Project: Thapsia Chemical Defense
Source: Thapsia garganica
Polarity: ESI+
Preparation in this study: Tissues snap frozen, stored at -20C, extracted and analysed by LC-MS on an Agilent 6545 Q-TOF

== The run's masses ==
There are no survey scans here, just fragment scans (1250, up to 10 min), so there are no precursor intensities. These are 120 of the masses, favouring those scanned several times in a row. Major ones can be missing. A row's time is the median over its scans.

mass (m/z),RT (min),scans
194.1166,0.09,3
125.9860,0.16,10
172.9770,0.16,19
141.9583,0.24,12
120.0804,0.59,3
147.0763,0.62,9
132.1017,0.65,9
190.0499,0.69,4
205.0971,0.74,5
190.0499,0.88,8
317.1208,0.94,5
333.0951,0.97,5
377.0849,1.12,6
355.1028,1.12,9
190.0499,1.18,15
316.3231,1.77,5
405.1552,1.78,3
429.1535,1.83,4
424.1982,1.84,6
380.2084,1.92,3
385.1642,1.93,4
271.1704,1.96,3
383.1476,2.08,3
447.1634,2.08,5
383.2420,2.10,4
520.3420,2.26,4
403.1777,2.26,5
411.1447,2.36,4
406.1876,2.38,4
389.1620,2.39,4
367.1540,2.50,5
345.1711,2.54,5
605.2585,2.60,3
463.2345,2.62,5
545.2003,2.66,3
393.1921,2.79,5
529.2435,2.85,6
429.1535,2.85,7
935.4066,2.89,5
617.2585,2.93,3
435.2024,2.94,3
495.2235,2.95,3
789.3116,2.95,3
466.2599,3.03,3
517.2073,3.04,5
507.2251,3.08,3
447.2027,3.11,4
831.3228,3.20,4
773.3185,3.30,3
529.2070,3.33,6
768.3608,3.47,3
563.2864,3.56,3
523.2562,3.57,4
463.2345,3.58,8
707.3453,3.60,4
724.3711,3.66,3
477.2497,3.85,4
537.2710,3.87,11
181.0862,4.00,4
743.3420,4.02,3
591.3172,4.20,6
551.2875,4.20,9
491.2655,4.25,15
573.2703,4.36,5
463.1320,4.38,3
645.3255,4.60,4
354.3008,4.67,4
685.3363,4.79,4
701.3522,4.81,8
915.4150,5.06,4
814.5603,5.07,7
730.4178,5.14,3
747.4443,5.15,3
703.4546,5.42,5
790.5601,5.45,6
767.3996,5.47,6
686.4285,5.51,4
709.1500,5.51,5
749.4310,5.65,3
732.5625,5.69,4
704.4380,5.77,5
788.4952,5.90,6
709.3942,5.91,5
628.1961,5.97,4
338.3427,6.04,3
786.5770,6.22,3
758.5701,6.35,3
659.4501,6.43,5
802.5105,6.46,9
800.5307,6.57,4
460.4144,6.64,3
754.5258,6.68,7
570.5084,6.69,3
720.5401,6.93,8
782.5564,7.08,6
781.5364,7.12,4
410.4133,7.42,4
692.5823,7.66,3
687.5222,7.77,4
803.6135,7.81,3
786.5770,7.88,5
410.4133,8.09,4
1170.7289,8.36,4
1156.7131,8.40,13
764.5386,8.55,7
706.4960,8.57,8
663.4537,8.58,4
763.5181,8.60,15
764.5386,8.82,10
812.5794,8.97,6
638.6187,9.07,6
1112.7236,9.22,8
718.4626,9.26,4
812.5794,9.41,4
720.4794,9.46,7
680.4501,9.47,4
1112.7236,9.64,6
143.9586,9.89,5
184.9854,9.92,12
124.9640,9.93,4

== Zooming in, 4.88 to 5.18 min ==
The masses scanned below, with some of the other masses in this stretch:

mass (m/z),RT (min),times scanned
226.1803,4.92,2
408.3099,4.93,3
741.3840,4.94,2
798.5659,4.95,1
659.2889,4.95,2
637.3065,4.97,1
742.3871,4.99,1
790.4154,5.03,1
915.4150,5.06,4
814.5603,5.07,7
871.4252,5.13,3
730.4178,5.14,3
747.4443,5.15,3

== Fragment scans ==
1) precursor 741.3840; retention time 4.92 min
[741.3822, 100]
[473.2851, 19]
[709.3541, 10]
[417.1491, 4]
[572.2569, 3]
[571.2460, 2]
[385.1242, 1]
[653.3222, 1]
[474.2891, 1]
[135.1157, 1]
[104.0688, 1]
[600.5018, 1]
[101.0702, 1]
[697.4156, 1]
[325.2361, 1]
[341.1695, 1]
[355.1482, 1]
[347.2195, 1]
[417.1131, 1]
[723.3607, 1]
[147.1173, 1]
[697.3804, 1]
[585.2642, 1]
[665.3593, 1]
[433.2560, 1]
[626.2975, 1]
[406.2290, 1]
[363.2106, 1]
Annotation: Precursor loses CH4O to 709.3541. By mass alone: 101.0702 C4H9N2O+. Formula candidates: C32H53N8O12+ 0.11.

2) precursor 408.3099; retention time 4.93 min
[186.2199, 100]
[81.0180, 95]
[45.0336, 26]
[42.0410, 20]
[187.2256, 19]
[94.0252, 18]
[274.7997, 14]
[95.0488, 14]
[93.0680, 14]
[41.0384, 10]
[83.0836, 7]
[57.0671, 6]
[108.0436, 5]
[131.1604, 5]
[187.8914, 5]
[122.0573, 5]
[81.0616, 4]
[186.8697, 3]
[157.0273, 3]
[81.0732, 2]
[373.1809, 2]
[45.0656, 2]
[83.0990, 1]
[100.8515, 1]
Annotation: Ion formula probably C24H42NO4+. Estimated probability 0.64.
Peak formulas, by exact mass: 41.0384 = C3H5+; 45.0336 = C2H5O+; 95.0488 = C6H7O+; 108.0436 = C6H6NO+; 186.2199 = C12H28N+

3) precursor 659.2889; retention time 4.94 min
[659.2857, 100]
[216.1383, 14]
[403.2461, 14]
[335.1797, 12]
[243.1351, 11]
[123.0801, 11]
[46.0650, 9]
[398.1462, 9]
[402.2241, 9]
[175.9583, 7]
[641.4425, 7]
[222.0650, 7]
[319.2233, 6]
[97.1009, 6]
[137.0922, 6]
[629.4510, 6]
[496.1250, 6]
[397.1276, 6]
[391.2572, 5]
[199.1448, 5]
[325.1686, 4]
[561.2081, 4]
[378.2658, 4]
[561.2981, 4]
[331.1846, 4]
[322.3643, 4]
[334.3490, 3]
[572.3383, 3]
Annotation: Precursor loses C12H20O10 to 335.1797. By mass alone: 97.1009 C7H13+, 46.0650 C2H8N+.

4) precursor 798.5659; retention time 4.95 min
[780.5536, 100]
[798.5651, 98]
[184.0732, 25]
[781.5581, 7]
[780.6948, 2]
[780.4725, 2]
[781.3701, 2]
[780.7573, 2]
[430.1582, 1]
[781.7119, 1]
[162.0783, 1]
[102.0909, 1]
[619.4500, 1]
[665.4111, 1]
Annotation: Ion C44H81NO9P+, likely [M+H]+ of C44H80NO9P; structure open. Estimated probability 0.84. Class: Glycerophospholipids. This scan alone may not settle the call.
Peak formulas, by exact mass: 184.0732 = C5H15NO4P+; 780.5536 = C44H79NO8P+ (H2O lost); 798.5651 = C44H81NO9P+ (precursor)

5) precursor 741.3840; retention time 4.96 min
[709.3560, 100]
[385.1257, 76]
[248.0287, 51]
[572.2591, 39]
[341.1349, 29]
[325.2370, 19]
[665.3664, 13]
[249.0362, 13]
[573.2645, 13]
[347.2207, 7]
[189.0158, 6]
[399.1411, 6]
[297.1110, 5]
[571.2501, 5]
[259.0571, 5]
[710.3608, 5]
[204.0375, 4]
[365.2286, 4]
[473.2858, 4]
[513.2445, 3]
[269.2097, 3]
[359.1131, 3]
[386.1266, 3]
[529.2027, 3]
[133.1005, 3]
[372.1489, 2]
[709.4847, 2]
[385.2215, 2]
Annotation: Ion formula probably C39H58NaO12+. Estimated probability 0.66.
Peak formulas, by exact mass: 189.0158 = C8H6NaO4+; 249.0362 = C10H10NaO6+; 259.0571 = C12H12NaO5+; 325.2370 = C19H33O4+; 709.3560 = C38H54NaO11+ (CH4O lost)

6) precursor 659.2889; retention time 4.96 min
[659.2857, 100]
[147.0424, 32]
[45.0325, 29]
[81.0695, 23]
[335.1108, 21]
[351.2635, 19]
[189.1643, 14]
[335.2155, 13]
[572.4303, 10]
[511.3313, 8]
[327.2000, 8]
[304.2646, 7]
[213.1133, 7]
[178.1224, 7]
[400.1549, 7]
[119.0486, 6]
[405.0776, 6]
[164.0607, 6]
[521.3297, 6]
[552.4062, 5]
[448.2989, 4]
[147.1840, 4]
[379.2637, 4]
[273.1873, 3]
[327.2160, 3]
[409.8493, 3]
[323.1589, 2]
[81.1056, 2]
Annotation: By mass alone: 81.0695 C6H9+, 45.0325 C2H5O+.

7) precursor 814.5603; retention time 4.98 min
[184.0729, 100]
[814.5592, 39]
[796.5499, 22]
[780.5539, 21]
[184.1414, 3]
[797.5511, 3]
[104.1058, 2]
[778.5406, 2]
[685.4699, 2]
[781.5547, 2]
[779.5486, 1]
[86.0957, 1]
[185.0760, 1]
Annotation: Ion formula probably C44H81NO10P+. Estimated probability 0.83. Class: Glycerophospholipids.
Peak formulas, by exact mass: 184.0729 = C5H15NO4P+; 796.5499 = C44H79NO9P+ (H2O lost); 814.5592 = C44H81NO10P+ (precursor)

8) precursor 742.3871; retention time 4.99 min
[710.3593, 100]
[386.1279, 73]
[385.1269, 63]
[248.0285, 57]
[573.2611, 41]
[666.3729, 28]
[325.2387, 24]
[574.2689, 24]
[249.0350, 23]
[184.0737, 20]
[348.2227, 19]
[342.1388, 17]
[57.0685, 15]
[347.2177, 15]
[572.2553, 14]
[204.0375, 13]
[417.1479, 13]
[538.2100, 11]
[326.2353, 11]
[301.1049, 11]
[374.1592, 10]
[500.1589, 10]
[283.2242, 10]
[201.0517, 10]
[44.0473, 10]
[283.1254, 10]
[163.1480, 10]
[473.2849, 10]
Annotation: Precursor loses CH4O to 710.3593. By mass alone: 163.1480 C12H19+, 57.0685 C4H9+.

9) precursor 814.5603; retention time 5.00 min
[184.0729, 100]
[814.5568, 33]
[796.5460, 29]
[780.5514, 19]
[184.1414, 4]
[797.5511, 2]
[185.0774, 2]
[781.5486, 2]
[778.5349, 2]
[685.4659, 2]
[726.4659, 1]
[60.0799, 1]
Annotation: Ion formula probably C44H81NO10P+. Estimated probability 0.83. Class: Glycerophospholipids.
Peak formulas, by exact mass: 184.0729 = C5H15NO4P+; 796.5460 = C44H79NO9P+ (H2O lost); 814.5568 = C44H81NO10P+ (precursor)

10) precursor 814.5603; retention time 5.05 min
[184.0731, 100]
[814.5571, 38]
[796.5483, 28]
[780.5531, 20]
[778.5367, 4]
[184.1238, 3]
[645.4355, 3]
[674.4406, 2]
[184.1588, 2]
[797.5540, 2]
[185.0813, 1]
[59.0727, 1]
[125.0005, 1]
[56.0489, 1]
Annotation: Ion formula probably C44H81NO10P+. Estimated probability 0.83. Class: Glycerophospholipids.
Peak formulas, by exact mass: 184.0731 = C5H15NO4P+; 796.5483 = C44H79NO9P+ (H2O lost); 814.5571 = C44H81NO10P+ (precursor)

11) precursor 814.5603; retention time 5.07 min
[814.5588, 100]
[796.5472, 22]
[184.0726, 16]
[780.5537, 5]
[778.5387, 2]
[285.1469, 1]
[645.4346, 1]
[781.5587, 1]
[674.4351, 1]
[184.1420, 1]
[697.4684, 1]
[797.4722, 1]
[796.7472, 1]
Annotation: Ion formula probably C44H81NO10P+. Estimated probability 0.83. Class: Glycerophospholipids.
Peak formulas, by exact mass: 184.0726 = C5H15NO4P+; 778.5387 = C44H77NO8P+ (2 H2O lost); 796.5472 = C44H79NO9P+ (H2O lost); 814.5588 = C44H81NO10P+ (precursor)

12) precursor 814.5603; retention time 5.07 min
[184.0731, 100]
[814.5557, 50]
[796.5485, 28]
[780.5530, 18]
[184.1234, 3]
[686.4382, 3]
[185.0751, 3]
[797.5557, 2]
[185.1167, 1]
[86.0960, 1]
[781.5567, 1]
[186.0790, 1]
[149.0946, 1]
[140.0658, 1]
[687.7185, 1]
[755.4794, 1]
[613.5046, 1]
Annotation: Ion formula probably C44H81NO10P+. Estimated probability 0.83. Class: Glycerophospholipids.
Peak formulas, by exact mass: 184.0731 = C5H15NO4P+; 796.5485 = C44H79NO9P+ (H2O lost); 814.5557 = C44H81NO10P+ (precursor)

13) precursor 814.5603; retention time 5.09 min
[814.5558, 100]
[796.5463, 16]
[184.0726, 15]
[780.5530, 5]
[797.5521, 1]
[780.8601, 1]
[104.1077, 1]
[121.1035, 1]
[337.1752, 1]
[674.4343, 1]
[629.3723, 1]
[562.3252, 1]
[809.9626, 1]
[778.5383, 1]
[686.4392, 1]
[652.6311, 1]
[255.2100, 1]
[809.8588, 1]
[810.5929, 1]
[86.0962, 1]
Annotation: Ion formula probably C44H81NO10P+. Estimated probability 0.83. Class: Glycerophospholipids.
Peak formulas, by exact mass: 104.1077 = C5H14NO+; 184.0726 = C5H15NO4P+; 337.1752 = C15H30O6P+; 674.4343 = C35H65NO9P+; 686.4392 = C36H65NO9P+; 778.5383 = C44H77NO8P+ (2 H2O lost); 796.5463 = C44H79NO9P+ (H2O lost); 814.5558 = C44H81NO10P+ (precursor)

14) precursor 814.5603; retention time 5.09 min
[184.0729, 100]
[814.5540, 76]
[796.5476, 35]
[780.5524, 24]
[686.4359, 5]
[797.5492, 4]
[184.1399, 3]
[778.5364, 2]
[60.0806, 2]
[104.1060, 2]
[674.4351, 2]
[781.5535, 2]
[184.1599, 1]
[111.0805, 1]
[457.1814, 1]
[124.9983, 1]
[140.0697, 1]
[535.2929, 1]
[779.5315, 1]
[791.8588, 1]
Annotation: Ion formula probably C44H81NO10P+. Estimated probability 0.83. Class: Glycerophospholipids.
Peak formulas, by exact mass: 184.0729 = C5H15NO4P+; 686.4359 = C36H65NO9P+; 796.5476 = C44H79NO9P+ (H2O lost); 814.5540 = C44H81NO10P+ (precursor)

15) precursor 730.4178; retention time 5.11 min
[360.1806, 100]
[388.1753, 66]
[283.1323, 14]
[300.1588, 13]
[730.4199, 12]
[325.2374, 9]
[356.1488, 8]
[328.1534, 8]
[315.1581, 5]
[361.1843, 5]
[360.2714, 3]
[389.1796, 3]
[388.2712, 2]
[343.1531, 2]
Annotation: Formula candidates: C40H60NO11+ 0.16.

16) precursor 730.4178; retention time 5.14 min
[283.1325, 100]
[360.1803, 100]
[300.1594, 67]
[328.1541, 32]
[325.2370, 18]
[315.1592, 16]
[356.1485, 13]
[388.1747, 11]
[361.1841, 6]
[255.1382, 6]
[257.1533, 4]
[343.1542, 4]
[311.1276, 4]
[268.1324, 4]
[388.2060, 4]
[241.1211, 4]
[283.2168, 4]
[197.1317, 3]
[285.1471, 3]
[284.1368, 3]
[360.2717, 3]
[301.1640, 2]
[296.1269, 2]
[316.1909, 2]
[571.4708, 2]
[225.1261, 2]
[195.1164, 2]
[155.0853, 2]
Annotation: Formula candidates: C40H60NO11+ 0.17.

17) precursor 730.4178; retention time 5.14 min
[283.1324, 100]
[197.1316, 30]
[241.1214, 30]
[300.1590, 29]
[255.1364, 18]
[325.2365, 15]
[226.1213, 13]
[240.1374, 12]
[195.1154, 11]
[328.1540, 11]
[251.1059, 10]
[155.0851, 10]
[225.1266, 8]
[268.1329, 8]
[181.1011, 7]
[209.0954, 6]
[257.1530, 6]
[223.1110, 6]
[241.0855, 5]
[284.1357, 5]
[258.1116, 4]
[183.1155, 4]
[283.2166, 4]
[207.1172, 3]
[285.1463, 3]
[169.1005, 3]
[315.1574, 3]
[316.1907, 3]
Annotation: By mass alone: 155.0851 C12H11+. Formula candidates: C40H60NO11+ 0.15.

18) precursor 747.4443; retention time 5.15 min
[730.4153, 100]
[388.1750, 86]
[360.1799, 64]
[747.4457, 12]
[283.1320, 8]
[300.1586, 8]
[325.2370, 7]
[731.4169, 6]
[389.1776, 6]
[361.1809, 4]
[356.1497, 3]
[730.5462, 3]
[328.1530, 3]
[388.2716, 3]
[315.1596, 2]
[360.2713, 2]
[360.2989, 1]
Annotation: Precursor loses NH3 to 730.4153. Formula candidates: C40H63N2O11+ 0.20; C35H63N4O13+ 0.09.

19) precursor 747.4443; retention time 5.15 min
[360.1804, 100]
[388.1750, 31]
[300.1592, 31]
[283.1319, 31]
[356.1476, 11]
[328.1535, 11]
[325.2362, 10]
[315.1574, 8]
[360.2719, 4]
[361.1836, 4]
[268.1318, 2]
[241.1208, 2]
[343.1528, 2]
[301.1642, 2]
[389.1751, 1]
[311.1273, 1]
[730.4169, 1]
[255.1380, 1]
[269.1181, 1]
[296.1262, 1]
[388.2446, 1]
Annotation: Formula candidates: C40H63N2O11+ 0.18.

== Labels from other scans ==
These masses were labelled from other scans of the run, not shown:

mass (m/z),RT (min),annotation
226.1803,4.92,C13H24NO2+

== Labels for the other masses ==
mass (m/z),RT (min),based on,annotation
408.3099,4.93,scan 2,tentatively C24H42NO4+
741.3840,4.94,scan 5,tentatively C39H58NaO12+
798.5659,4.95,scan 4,probably C44H80NO9P [M+H]+
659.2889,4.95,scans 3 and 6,no label
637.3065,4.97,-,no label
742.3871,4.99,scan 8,no label
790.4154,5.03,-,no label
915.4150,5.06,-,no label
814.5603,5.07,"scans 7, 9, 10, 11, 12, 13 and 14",tentatively C44H81NO10P+
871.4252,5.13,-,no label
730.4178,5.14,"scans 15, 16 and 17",no label
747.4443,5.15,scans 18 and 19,no label